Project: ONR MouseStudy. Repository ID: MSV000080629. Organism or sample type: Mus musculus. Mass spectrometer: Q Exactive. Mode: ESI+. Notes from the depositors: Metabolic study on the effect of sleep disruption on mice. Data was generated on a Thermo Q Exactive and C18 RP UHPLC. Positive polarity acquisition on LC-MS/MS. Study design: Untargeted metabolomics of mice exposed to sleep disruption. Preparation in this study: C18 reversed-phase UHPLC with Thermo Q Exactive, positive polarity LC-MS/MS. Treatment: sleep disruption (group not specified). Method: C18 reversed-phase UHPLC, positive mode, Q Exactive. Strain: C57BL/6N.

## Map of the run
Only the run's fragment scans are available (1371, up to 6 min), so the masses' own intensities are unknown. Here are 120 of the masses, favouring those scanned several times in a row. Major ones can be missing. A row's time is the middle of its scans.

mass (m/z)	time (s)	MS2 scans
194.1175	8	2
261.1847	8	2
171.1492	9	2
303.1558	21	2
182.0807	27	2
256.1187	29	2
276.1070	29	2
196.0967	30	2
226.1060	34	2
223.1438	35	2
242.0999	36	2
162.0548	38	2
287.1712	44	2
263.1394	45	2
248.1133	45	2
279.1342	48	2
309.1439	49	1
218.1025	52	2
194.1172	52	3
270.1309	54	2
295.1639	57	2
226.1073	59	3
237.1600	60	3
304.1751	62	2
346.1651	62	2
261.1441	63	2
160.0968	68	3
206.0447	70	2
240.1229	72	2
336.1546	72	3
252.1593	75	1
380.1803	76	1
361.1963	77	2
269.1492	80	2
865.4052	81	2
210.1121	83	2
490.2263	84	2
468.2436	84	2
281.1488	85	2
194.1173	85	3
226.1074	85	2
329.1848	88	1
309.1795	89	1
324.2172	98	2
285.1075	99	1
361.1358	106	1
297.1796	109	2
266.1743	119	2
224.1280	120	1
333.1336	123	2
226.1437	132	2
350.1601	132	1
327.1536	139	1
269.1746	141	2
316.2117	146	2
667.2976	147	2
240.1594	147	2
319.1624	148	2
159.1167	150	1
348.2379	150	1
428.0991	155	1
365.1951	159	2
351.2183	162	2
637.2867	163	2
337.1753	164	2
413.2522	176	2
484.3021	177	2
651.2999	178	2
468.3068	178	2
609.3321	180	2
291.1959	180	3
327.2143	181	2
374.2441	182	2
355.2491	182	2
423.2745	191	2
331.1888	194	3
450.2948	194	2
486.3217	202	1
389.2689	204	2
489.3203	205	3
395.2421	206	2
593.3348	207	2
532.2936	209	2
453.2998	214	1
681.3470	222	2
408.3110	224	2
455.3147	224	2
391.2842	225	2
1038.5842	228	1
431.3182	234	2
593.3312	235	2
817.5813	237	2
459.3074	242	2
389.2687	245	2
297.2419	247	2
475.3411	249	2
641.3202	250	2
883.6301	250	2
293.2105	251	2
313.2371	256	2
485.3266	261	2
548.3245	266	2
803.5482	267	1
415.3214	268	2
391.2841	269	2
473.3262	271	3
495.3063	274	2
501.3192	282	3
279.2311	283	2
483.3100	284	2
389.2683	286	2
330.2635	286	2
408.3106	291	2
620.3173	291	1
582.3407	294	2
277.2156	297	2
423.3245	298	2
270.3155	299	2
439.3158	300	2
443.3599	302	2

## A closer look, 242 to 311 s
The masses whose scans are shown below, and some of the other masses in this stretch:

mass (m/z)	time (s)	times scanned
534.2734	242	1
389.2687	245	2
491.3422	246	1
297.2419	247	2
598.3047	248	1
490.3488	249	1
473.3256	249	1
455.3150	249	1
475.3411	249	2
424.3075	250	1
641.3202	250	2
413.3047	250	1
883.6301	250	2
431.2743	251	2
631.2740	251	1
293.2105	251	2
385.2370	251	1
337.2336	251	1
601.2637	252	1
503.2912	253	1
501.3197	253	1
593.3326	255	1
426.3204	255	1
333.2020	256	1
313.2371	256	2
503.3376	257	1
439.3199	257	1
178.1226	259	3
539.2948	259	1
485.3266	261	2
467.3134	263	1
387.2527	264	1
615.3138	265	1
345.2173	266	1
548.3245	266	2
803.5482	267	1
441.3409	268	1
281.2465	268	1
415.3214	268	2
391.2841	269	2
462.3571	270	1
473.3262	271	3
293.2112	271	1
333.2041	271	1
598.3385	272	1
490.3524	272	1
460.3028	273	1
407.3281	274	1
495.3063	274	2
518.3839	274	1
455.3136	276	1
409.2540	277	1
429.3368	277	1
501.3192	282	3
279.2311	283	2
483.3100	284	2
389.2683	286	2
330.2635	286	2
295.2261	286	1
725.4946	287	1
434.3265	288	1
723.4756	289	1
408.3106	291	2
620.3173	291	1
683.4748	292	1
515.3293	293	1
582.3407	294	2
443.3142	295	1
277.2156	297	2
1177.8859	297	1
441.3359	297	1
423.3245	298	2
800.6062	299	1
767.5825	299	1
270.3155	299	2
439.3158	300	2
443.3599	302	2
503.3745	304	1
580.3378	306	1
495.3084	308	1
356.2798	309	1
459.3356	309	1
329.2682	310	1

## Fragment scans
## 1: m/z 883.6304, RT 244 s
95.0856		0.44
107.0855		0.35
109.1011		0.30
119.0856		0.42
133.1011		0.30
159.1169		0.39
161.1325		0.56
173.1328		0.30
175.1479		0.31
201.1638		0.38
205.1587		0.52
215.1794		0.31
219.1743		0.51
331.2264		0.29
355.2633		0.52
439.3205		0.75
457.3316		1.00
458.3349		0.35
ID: Small ions: 173.1328 C13H17+, 161.1325 C12H17+, 159.1169 C12H15+, 119.0856 C9H11+, 109.1011 C8H13+, 107.0855 C8H11+, 95.0856 C7H11+.

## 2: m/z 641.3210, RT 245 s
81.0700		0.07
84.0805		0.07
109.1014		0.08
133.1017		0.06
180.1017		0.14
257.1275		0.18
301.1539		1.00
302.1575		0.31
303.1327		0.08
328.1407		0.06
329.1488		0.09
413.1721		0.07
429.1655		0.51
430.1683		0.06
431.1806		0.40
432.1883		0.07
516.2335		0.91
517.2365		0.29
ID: Small ions: 109.1014 C8H13+, 84.0805 C5H10N+, 81.0700 C6H9+.

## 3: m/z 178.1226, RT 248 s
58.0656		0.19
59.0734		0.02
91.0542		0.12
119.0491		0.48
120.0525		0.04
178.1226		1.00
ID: Ion formula C11H16NO+; adduct and structure open.
Peak assignments: 178.1226 C11H16NO+ precursor; 119.0491 C8H7O+ loss of C3H9N; 91.0542 C7H7+ loss of C4H9NO; 58.0656 C3H8N+
Candidates for C11H16NO [M]+, with the chance of each: 0.34 (3-formylphenyl)methyl-trimethylazanium, C[N+](C)(C)Cc1cccc(C=O)c1; 0.27 (2-formylphenyl)methyl-trimethylazanium, C[N+](C)(C)Cc1ccccc1C=O; 0.16 trimethyl(phenacyl)azanium, C[N+](C)(C)CC(=O)c1ccccc1; 0.04 (4-formylphenyl)methyl-trimethylazanium, C[N+](C)(C)Cc1ccc(C=O)cc1; 0.19 other

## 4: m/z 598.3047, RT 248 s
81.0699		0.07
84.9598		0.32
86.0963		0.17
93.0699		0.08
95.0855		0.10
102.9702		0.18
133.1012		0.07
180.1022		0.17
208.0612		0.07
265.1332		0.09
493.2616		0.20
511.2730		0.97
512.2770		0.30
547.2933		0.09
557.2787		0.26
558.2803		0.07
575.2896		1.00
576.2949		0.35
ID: Small ions: 95.0855 C7H11+, 93.0699 C7H9+, 86.0963 C5H12N+, 81.0699 C6H9+. Possible markers: 86.0963 (leucine or isoleucine immonium).

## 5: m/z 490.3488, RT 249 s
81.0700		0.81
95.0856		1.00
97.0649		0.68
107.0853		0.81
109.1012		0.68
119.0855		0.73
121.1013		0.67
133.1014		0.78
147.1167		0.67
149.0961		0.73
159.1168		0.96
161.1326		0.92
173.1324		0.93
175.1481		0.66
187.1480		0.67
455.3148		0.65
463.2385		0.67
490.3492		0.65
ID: Likely formula C29H44O5 ([M+NH4]+, ion C29H48NO5+).
Peak assignments: 490.3492 C29H48NO5+ precursor; 455.3148 C29H43O4+ loss of H2O + NH3; 187.1480 C14H19+; 175.1481 C13H19+; 173.1324 C13H17+; 161.1326 C12H17+; 159.1168 C12H15+; 149.0961 C10H13O+; 147.1167 C11H15+; 119.0855 C9H11+; 109.1012 C8H13+; 107.0853 C8H11+; 97.0649 C6H9O+; 95.0856 C7H11+; 81.0700 C6H9+

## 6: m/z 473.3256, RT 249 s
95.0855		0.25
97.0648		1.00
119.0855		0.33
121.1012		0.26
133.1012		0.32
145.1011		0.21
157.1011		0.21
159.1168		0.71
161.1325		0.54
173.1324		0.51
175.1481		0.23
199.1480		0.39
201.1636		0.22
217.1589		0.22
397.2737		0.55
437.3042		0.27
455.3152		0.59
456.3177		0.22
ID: Elutes with scan 5, and the two masses fit one molecule, C29H44O5, as [M+NH4]+ there and [M+H]+ here. So this ion is probably C29H45O5+.
Peak assignments: 455.3152 C29H43O4+ loss of H2O; 437.3042 C29H41O3+ loss of 2 H2O; 397.2737 C26H37O3+ loss of C3H8O2; 217.1589 C15H21O+; 201.1636 C15H21+; 199.1480 C15H19+; 175.1481 C13H19+; 173.1324 C13H17+; 161.1325 C12H17+; 159.1168 C12H15+; 157.1011 C12H13+; 145.1011 C11H13+; 119.0855 C9H11+; 97.0648 C6H9O+; 95.0855 C7H11+

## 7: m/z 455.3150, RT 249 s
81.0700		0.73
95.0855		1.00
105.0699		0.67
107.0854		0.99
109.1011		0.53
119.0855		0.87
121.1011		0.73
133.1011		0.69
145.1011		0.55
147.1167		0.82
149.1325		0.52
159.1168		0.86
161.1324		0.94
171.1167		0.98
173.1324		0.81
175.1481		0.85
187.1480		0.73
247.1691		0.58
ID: Appears at about the same time as scan 5, and the two masses fit one molecule, C29H44O5, as [M+NH4]+ there and [M+H-H2O]+ here. So this ion is probably C29H43O4+.
Peak assignments: 247.1691 C16H23O2+; 187.1480 C14H19+; 175.1481 C13H19+; 173.1324 C13H17+; 171.1167 C13H15+; 161.1324 C12H17+; 159.1168 C12H15+; 149.1325 C11H17+; 147.1167 C11H15+; 145.1011 C11H13+; 119.0855 C9H11+; 109.1011 C8H13+; 107.0854 C8H11+; 105.0699 C8H9+; 95.0855 C7H11+; 81.0700 C6H9+

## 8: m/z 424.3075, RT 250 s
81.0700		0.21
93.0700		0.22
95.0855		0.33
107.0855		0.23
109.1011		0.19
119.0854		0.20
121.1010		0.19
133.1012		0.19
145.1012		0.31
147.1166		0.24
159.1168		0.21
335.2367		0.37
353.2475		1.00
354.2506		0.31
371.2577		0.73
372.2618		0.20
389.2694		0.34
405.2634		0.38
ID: [M+NH4]+ of C24H38O5; probably 3-Dehydrocholic acid, CC(CCC(=O)O)C1CCC2C3C(O)CC4CC(=O)CCC4(C)C3CC(O)C12C or a near isomer. Class: Steroids and steroid derivatives. This scan alone may not settle the call.
Peak assignments: 389.2694 C24H37O4+ loss of H2O + NH3; 371.2577 C24H35O3+ loss of 2 H2O + NH3; 353.2475 C24H33O2+; 335.2367 C24H31O+; 159.1168 C12H15+; 147.1166 C11H15+; 145.1012 C11H13+; 119.0854 C9H11+; 109.1011 C8H13+; 107.0855 C8H11+; 95.0855 C7H11+; 93.0700 C7H9+; 81.0700 C6H9+
Candidates for C24H38O5 [M+NH4]+, with the chance of each: 0.16 3-Dehydrocholic acid, CC(CCC(=O)O)C1CCC2C3C(O)CC4CC(=O)CCC4(C)C3CC(O)C12C; 0.84 other

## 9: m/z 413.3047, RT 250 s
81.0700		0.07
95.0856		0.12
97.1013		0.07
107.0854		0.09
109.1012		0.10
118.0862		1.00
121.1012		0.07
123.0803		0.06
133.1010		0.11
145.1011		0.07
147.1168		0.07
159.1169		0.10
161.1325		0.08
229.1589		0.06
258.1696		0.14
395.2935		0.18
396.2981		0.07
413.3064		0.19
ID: Ion formula C27H41O3+; adduct and structure open. Some main peaks are unassigned, so the spectrum may be mixed.

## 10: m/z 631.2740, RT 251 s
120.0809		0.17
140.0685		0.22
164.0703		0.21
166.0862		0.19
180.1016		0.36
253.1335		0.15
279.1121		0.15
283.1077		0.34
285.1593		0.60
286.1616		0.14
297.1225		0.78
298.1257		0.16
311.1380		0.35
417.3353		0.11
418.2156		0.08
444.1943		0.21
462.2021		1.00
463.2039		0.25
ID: Small ions: 120.0809 C8H10N+. Possible markers: 120.0809 (phenylalanine immonium).

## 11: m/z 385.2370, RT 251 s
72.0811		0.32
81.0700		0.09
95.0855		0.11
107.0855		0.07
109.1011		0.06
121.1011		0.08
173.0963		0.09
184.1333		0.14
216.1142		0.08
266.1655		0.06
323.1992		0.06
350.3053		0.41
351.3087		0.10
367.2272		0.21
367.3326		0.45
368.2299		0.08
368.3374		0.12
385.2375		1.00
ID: Losses from the precursor: H2O to 367.2272. Small ions: 109.1011 C8H13+, 107.0855 C8H11+, 95.0855 C7H11+, 81.0700 C6H9+, 72.0811 C4H10N+.

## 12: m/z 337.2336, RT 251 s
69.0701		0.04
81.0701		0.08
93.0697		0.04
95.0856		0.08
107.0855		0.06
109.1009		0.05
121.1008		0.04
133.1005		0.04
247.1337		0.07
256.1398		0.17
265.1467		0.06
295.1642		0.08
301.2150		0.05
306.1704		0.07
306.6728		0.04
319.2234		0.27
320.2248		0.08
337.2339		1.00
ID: Likely formula C18H34O4 ([M+Na]+, ion C18H34NaO4+).
Peak assignments: 337.2339 C18H34NaO4+ precursor; 319.2234 C18H32NaO3+ loss of H2O; 109.1009 C8H13+; 107.0855 C8H11+; 95.0856 C7H11+; 93.0697 C7H9+; 81.0701 C6H9+; 69.0701 C5H9+

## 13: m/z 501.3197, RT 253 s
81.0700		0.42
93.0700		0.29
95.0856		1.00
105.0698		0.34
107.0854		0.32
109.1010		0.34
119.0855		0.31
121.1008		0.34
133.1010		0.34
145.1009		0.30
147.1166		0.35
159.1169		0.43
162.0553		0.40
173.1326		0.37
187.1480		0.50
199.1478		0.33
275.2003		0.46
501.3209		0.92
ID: Ion formula C30H45O6+; adduct and structure open.
Peak assignments: 501.3209 C30H45O6+ precursor; 275.2003 C18H27O2+; 199.1478 C15H19+; 187.1480 C14H19+; 173.1326 C13H17+; 159.1169 C12H15+; 147.1166 C11H15+; 145.1009 C11H13+; 119.0855 C9H11+; 109.1010 C8H13+; 107.0854 C8H11+; 105.0698 C8H9+; 95.0856 C7H11+; 93.0700 C7H9+; 81.0700 C6H9+

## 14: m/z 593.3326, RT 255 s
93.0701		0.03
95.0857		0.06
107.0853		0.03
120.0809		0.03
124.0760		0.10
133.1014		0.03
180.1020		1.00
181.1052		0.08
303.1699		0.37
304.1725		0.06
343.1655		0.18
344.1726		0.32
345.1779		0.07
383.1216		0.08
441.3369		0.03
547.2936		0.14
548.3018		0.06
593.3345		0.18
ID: Tentatively Urobilinogen, CCC1=C(C)C(Cc2[nH]c(Cc3[nH]c(CC4NC(=O)C(C)=C4CC)c(C)c3CCC(=O)O)c(CCC(=O)O)c2C)NC1=O (C33H44N4O6, [M+H]+).
Peak assignments: 593.3345 C33H45N4O6+ precursor; 547.2936 C31H39N4O5+ loss of C2H6O; 383.1216 C20H19N2O6+; 344.1726 C19H24N2O4+•; 343.1655 C19H23N2O4+; 303.1699 C17H23N2O3+; 180.1020 C10H14NO2+; 124.0760 C7H10NO+; 95.0857 C7H11+
Candidates for C33H44N4O6 [M+H]+, with the chance of each: 0.57 Urobilinogen, CCC1=C(C)C(Cc2[nH]c(Cc3[nH]c(CC4NC(=O)C(C)=C4CC)c(C)c3CCC(=O)O)c(CCC(=O)O)c2C)NC1=O; 0.06 CCC1=C(C)C(Cc2[nH]c(Cc3[nH]c(CC4NC(=O)C(CC)=C4C)c(C)c3CCC(=O)O)c(CCC(=O)O)c2C)NC1=O; 0.37 other

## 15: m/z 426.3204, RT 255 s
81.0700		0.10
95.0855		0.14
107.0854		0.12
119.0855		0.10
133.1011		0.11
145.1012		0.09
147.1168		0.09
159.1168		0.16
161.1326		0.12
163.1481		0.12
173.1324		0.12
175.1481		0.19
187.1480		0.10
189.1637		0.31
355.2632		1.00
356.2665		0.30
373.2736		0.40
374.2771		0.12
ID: Level 3: C24H40O5 | [M+NH4]+ | cholic acid or isomer | C1(O)CC2C(C(O)CC3CC(O)CCC32C)C2CCC(C(C)CCC(=O)O)C12C.
Peak assignments: 373.2736 C24H37O3+ loss of 2 H2O + NH3; 355.2632 C24H35O2+; 189.1637 C14H21+; 187.1480 C14H19+; 175.1481 C13H19+; 173.1324 C13H17+; 161.1326 C12H17+; 159.1168 C12H15+; 147.1168 C11H15+; 145.1012 C11H13+; 119.0855 C9H11+; 107.0854 C8H11+; 95.0855 C7H11+; 81.0700 C6H9+

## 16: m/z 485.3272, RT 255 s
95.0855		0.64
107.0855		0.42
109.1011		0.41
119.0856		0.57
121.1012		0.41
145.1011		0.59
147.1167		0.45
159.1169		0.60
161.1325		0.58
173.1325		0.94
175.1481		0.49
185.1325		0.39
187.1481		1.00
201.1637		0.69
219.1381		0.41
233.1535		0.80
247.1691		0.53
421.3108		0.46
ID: Level 3: related to the [M+H-H2O]+ ion of Asiatic Acid, CC1CCC2(C(=O)O)CCC3(C)C(=CCC4C5(C)CC(O)C(O)C(C)(CO)C5CCC43C)C2C1C, with +O -H2 (+13.9793 Da). Ion formula C30H45O5+. Suggests CH2 oxidized to a carbonyl. The formula is firmer than the structure.
Peak assignments: 421.3108 C29H41O2+ loss of CH2O2 + H2O; 247.1691 C16H23O2+; 233.1535 C15H21O2+; 219.1381 C14H19O2+; 201.1637 C15H21+; 187.1481 C14H19+; 175.1481 C13H19+; 173.1325 C13H17+; 161.1325 C12H17+; 159.1169 C12H15+; 147.1167 C11H15+; 145.1011 C11H13+; 119.0856 C9H11+; 109.1011 C8H13+; 107.0855 C8H11+; 95.0855 C7H11+

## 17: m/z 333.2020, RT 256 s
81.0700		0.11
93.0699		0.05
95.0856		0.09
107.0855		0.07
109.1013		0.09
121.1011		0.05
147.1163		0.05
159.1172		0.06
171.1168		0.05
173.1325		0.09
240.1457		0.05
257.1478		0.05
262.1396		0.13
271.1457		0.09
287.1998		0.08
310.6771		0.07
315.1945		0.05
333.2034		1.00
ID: Ion formula probably C18H30NaO4+. This scan alone may not settle the call.
Peak assignments: 333.2034 C18H30NaO4+ precursor; 315.1945 C18H28NaO3+ loss of H2O; 287.1998 C17H28NaO2+ loss of CH2O2; 173.1325 C13H17+; 171.1168 C13H15+; 159.1172 C12H15+; 147.1163 C11H15+; 109.1013 C8H13+; 107.0855 C8H11+; 95.0856 C7H11+; 93.0699 C7H9+; 81.0700 C6H9+

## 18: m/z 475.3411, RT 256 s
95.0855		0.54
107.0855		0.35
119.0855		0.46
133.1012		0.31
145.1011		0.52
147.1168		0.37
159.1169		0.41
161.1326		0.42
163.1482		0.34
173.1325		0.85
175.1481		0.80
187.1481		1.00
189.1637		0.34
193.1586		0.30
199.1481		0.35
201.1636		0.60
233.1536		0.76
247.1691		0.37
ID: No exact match. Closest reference: ilexgeninA, CC1CCC2(C(=O)O)CCC3(C)C(=CCC4C5(C)CCC(O)C(C)(C(=O)O)C5CCC43C)C2C1(C)O ([M+H]+ 503.3367), shifted by -27.9949 (-CO). That gives C29H46O5 ([M+H]+). The formula is firmer than the structure.
Peak assignments: 247.1691 C16H23O2+; 201.1636 C15H21+; 199.1481 C15H19+; 193.1586 C13H21O+; 189.1637 C14H21+; 187.1481 C14H19+; 175.1481 C13H19+; 173.1325 C13H17+; 163.1482 C12H19+; 161.1326 C12H17+; 159.1169 C12H15+; 147.1168 C11H15+; 145.1011 C11H13+; 119.0855 C9H11+; 107.0855 C8H11+; 95.0855 C7H11+

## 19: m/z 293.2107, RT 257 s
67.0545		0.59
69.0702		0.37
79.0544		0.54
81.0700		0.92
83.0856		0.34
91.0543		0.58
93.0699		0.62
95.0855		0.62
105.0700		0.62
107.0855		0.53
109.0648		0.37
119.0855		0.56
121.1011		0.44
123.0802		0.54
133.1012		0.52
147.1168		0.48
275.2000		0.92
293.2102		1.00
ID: Ion formula C18H29O3+; adduct and structure open.
Peak assignments: 293.2102 C18H29O3+ precursor; 275.2000 C18H27O2+ loss of H2O; 147.1168 C11H15+; 123.0802 C8H11O+; 119.0855 C9H11+; 109.0648 C7H9O+; 107.0855 C8H11+; 105.0700 C8H9+; 95.0855 C7H11+; 93.0699 C7H9+; 91.0543 C7H7+; 83.0856 C6H11+; 81.0700 C6H9+; 79.0544 C6H7+; 69.0702 C5H9+; 67.0545 C5H7+

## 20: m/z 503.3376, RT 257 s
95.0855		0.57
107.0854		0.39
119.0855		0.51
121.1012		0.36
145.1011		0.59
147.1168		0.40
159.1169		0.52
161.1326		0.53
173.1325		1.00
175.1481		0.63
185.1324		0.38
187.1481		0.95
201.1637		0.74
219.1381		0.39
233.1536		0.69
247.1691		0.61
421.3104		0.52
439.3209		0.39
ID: C30H46O6, [M+H]+: ilexgeninA or an isomer (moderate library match). CC1CCC2(C(=O)O)CCC3(C)C(=CCC4C5(C)CCC(O)C(C)(C(=O)O)C5CCC43C)C2C1(C)O.
Peak assignments: 439.3209 C29H43O3+ loss of CH2O2 + H2O; 421.3104 C29H41O2+; 247.1691 C16H23O2+; 219.1381 C14H19O2+; 201.1637 C15H21+; 187.1481 C14H19+; 185.1324 C14H17+; 175.1481 C13H19+; 173.1325 C13H17+; 161.1326 C12H17+; 159.1169 C12H15+; 147.1168 C11H15+; 145.1011 C11H13+; 119.0855 C9H11+; 107.0854 C8H11+; 95.0855 C7H11+

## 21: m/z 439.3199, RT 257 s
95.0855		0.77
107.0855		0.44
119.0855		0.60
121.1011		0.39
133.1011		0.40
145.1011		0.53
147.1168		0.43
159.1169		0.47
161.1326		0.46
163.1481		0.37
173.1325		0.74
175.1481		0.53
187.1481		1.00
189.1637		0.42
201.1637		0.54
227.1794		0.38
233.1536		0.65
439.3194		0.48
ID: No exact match. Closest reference: 3-Hydroxy-11-ursen-28,13-olide, CC1CCC23CCC4(C)C5(C)CCC6C(C)(C)C(O)CCC6(C)C5C=CC4(OC2=O)C3C1C ([M+H-H2O]+ 437.3414), shifted by +1.9793 (+O -CH2). Ion formula C29H43O3+. Treat the relationship as a lead only.
Peak assignments: 439.3194 C29H43O3+ precursor; 201.1637 C15H21+; 189.1637 C14H21+; 187.1481 C14H19+; 175.1481 C13H19+; 173.1325 C13H17+; 163.1481 C12H19+; 161.1326 C12H17+; 159.1169 C12H15+; 147.1168 C11H15+; 145.1011 C11H13+; 119.0855 C9H11+; 107.0855 C8H11+; 95.0855 C7H11+

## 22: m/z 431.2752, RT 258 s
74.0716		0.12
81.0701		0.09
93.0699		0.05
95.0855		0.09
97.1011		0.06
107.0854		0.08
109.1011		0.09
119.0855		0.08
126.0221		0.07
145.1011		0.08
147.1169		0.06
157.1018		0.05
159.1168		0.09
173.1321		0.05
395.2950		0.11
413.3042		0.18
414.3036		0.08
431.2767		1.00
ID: Comes out with scan 15, and together they fit one molecule, C24H40O5, as [M+NH4]+ there and [M+Na]+ here. The ion is then C24H40NaO5+.
Peak assignments: 431.2767 C24H40NaO5+ precursor; 173.1321 C13H17+; 159.1168 C12H15+; 157.1018 C12H13+; 147.1169 C11H15+; 145.1011 C11H13+; 119.0855 C9H11+; 109.1011 C8H13+; 107.0854 C8H11+; 97.1011 C7H13+; 95.0855 C7H11+; 93.0699 C7H9+; 81.0701 C6H9+

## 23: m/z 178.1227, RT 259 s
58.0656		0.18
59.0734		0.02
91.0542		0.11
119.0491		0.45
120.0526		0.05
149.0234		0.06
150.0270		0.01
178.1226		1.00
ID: Ion formula C11H16NO+; adduct and structure open. Class: Benzene and substituted derivatives.
Peak assignments: 178.1226 C11H16NO+ precursor; 119.0491 C8H7O+ loss of C3H9N; 91.0542 C7H7+ loss of C4H9NO; 58.0656 C3H8N+
Candidates for C11H16NO [M]+, with the chance of each: 0.34 (3-formylphenyl)methyl-trimethylazanium, C[N+](C)(C)Cc1cccc(C=O)c1; 0.27 (2-formylphenyl)methyl-trimethylazanium, C[N+](C)(C)Cc1ccccc1C=O; 0.16 trimethyl(phenacyl)azanium, C[N+](C)(C)CC(=O)c1ccccc1; 0.04 (4-formylphenyl)methyl-trimethylazanium, C[N+](C)(C)Cc1ccc(C=O)cc1; 0.19 other

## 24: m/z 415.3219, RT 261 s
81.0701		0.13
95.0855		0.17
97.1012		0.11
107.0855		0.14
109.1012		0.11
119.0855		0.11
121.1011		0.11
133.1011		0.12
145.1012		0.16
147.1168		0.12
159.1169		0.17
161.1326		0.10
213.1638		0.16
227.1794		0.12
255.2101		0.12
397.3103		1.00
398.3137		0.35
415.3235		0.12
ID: Ion formula C27H43O3+; adduct and structure open.
Peak assignments: 415.3235 C27H43O3+ precursor; 397.3103 C27H41O2+ loss of H2O; 255.2101 C19H27+; 227.1794 C17H23+; 213.1638 C16H21+; 161.1326 C12H17+; 159.1169 C12H15+; 147.1168 C11H15+; 145.1012 C11H13+; 119.0855 C9H11+; 109.1012 C8H13+; 107.0855 C8H11+; 97.1012 C7H13+; 95.0855 C7H11+; 81.0701 C6H9+

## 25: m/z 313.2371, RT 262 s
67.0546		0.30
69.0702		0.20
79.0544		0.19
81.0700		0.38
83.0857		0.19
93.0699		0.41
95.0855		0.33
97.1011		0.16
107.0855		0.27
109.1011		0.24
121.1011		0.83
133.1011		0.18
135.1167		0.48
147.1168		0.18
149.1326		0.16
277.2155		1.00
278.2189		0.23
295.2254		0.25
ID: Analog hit: FA 18:2;O3 | [M+H-H2O]+ | delta +2.0157 | +H2. That gives C18H33O4+. Reads as two more hydrogens (a reduced form). Treat the relationship as a lead only.
Peak assignments: 295.2254 C18H31O3+ loss of H2O; 277.2155 C18H29O2+ loss of 2 H2O; 149.1326 C11H17+; 147.1168 C11H15+; 135.1167 C10H15+; 109.1011 C8H13+; 107.0855 C8H11+; 97.1011 C7H13+; 95.0855 C7H11+; 93.0699 C7H9+; 83.0857 C6H11+; 81.0700 C6H9+; 79.0544 C6H7+; 69.0702 C5H9+; 67.0546 C5H7+

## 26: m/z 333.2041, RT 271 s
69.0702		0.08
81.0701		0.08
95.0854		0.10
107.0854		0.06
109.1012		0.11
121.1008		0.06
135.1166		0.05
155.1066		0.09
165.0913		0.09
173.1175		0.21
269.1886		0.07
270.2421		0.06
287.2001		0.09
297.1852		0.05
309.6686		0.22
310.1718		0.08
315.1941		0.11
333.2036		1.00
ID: Likely formula C20H28O4 ([M+H]+, ion C20H29O4+). This scan alone may not settle the call.
Peak assignments: 333.2036 C20H29O4+ precursor; 315.1941 C20H27O3+ loss of H2O; 297.1852 C20H25O2+ loss of 2 H2O; 287.2001 C19H27O2+ loss of CH2O2; 269.1886 C19H25O+ loss of CH2O2 + H2O; 173.1175 C9H17O3+; 165.0913 C10H13O2+; 155.1066 C9H15O2+; 135.1166 C10H15+; 109.1012 C8H13+; 107.0854 C8H11+; 95.0854 C7H11+; 81.0701 C6H9+; 69.0702 C5H9+

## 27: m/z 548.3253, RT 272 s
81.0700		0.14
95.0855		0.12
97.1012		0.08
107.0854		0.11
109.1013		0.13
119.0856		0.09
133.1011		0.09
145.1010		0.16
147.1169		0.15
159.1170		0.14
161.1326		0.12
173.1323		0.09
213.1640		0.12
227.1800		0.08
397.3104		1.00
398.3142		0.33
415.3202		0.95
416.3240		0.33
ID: Likely formula C27H46O8S ([M+NH4]+, ion C27H50NO8S+).

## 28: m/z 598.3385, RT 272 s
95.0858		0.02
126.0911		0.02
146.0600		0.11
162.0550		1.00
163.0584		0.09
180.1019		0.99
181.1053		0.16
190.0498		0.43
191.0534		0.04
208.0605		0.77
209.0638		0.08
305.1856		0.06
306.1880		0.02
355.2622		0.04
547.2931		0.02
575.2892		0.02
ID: Ranked ion formulas (unconfirmed): C31H52NO8S+, score 0.17.

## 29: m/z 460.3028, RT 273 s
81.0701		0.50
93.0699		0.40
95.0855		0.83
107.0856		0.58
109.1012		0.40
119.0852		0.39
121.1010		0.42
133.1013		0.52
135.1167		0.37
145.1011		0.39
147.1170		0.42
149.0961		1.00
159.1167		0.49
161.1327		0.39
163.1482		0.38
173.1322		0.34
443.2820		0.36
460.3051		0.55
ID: Small ions: 173.1322 C13H17+, 163.1482 C12H19+, 161.1327 C12H17+, 159.1167 C12H15+, 147.1170 C11H15+, 145.1011 C11H13+, 135.1167 C10H15+, 119.0852 C9H11+, 109.1012 C8H13+, 107.0856 C8H11+, 95.0855 C7H11+, 93.0699 C7H9+, 81.0701 C6H9+. Ranked ion formulas (unconfirmed): C27H42NO5+, score 0.26.

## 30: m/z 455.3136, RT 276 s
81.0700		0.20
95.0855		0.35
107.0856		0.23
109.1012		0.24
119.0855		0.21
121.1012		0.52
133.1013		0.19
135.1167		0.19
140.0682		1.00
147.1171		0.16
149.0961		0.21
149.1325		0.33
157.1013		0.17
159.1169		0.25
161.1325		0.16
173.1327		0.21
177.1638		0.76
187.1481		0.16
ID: Ion formula C29H43O4+; adduct and structure open.
Peak assignments: 187.1481 C14H19+; 177.1638 C13H21+; 173.1327 C13H17+; 161.1325 C12H17+; 159.1169 C12H15+; 157.1013 C12H13+; 149.1325 C11H17+; 149.0961 C10H13O+; 147.1171 C11H15+; 135.1167 C10H15+; 119.0855 C9H11+; 109.1012 C8H13+; 107.0856 C8H11+; 95.0855 C7H11+; 81.0700 C6H9+

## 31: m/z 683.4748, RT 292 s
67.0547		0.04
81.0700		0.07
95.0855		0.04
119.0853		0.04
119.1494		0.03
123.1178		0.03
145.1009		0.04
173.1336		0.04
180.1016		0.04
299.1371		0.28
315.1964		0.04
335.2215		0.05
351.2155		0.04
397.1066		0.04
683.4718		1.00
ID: Small ions: 145.1009 C11H13+, 123.1178 C9H15+, 119.0853 C9H11+, 95.0855 C7H11+, 81.0700 C6H9+, 67.0547 C5H7+. Ranked ion formulas (unconfirmed): C37H68N2O7P+, score 0.12.

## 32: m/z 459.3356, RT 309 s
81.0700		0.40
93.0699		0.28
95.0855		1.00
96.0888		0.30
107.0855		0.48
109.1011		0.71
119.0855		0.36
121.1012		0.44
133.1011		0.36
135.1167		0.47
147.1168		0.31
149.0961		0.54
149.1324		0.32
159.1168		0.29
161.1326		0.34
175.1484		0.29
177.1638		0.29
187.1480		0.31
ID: Small ions: 161.1326 C12H17+, 159.1168 C12H15+, 149.1324 C11H17+, 147.1168 C11H15+, 135.1167 C10H15+, 119.0855 C9H11+, 109.1011 C8H13+, 107.0855 C8H11+, 95.0855 C7H11+, 93.0699 C7H9+, 81.0700 C6H9+. Ranked ion formulas (unconfirmed): C31H43N2O+, score 0.21.

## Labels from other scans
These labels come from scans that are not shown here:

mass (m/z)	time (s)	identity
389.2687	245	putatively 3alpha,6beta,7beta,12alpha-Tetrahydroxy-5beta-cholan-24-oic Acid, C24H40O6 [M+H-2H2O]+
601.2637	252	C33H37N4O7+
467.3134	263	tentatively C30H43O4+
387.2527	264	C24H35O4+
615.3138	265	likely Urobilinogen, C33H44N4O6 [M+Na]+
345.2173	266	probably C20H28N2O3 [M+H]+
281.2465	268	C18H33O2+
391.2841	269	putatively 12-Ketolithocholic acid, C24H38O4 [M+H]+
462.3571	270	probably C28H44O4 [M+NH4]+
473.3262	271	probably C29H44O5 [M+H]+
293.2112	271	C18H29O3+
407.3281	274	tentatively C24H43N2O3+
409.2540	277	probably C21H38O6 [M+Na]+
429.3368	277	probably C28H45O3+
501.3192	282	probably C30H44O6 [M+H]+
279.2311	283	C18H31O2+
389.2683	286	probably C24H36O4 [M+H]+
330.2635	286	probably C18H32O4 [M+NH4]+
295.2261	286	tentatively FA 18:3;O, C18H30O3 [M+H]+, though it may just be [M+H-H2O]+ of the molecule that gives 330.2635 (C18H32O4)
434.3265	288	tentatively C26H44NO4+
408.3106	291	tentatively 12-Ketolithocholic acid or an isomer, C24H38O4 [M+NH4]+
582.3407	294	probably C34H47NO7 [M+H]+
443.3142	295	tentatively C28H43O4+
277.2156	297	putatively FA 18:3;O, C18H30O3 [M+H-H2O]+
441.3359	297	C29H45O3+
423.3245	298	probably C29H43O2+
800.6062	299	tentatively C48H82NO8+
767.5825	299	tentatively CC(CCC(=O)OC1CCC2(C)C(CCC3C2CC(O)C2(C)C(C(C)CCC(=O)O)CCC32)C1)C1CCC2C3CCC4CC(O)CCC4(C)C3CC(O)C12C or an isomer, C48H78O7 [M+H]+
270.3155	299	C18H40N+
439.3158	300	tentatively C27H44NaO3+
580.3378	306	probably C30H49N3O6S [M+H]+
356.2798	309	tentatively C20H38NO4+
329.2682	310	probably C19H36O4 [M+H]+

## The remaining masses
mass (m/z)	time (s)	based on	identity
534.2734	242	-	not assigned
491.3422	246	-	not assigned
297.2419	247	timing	probably [M+H-H2O]+ of the molecule that gives 337.2336 (C18H34O4)
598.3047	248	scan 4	not assigned
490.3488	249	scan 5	probably C29H44O5 [M+NH4]+
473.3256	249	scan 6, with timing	probably [M+H]+ of the molecule that gives 490.3488 (C29H44O5)
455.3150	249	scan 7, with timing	probably [M+H-H2O]+ of the molecule that gives 490.3488 (C29H44O5)
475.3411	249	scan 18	probably C29H46O5 [M+H]+
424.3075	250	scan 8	likely 3-Dehydrocholic acid or an isomer, C24H38O5 [M+NH4]+
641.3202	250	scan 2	not assigned
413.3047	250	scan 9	probably C27H41O3+ (the spectrum may be mixed)
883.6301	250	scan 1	not assigned
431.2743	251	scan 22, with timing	probably [M+Na]+ of the molecule that gives 426.3204 (tentatively cholic acid or an isomer)
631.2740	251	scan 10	not assigned
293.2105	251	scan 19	C18H29O3+
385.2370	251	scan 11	not assigned
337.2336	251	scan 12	probably C18H34O4 [M+Na]+
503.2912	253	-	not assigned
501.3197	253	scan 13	C30H45O6+
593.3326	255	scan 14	tentatively Urobilinogen, C33H44N4O6 [M+H]+
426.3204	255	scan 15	tentatively cholic acid or an isomer, C24H40O5 [M+NH4]+
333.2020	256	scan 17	tentatively C18H30NaO4+
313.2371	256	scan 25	C18H33O4+
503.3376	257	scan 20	tentatively ilexgeninA or an isomer, C30H46O6 [M+H]+
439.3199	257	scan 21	C29H43O3+
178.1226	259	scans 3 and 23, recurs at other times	C11H16NO+ (perhaps background, or a peak's tail)
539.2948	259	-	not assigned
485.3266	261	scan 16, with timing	probably [M+H-H2O]+ of the molecule that gives 503.3376 (tentatively ilexgeninA or an isomer)
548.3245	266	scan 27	probably C27H46O8S [M+NH4]+
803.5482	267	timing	probably [2M+Na]+ of the molecule that gives 391.2841 (putatively 12-Ketolithocholic acid)
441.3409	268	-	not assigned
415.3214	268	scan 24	C27H43O3+
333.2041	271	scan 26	probably C20H28O4 [M+H]+
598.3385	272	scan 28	not assigned
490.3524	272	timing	probably [M+NH4]+ of the molecule that gives 473.3262 (C29H44O5)
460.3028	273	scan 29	not assigned
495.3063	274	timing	probably [M+Na]+ of the molecule that gives 473.3262 (C29H44O5)
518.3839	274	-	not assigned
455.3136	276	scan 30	C29H43O4+
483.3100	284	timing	probably [M+H-H2O]+ of the molecule that gives 501.3192 (C30H44O6)
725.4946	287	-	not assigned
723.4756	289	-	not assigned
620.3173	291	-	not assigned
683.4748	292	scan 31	not assigned
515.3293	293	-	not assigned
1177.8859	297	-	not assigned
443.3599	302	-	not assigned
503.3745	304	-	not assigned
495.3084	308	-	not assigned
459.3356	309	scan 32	not assigned

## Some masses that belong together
- At 249 s, 3 masses probably come from one molecule, C29H44O5: 490.3488 [M+NH4]+, 473.3256 [M+H]+ and 455.3150 [M+H-H2O]+.
- At 251 s, 2 masses probably come from one molecule, C18H34O4: 337.2336 [M+Na]+ and 297.2419 [M+H-H2O]+.
- At 255 s, 2 masses probably come from one molecule, tentatively cholic acid or an isomer (C24H40O5): 426.3204 [M+NH4]+ and 431.2743 [M+Na]+.
- At 257 s, 2 masses probably come from one molecule, tentatively ilexgeninA or an isomer (C30H46O6): 503.3376 [M+H]+ and 485.3266 [M+H-H2O]+.
- At 269 s, 2 masses probably come from one molecule, putatively 12-Ketolithocholic acid (C24H38O4): 391.2841 [M+H]+ and 803.5482 [2M+Na]+.
- At 271 s, 3 masses probably come from one molecule, C29H44O5: 473.3262 [M+H]+, 495.3063 [M+Na]+ and 490.3524 [M+NH4]+.
- At 282 s, 2 masses probably come from one molecule, C30H44O6: 501.3192 [M+H]+ and 483.3100 [M+H-H2O]+.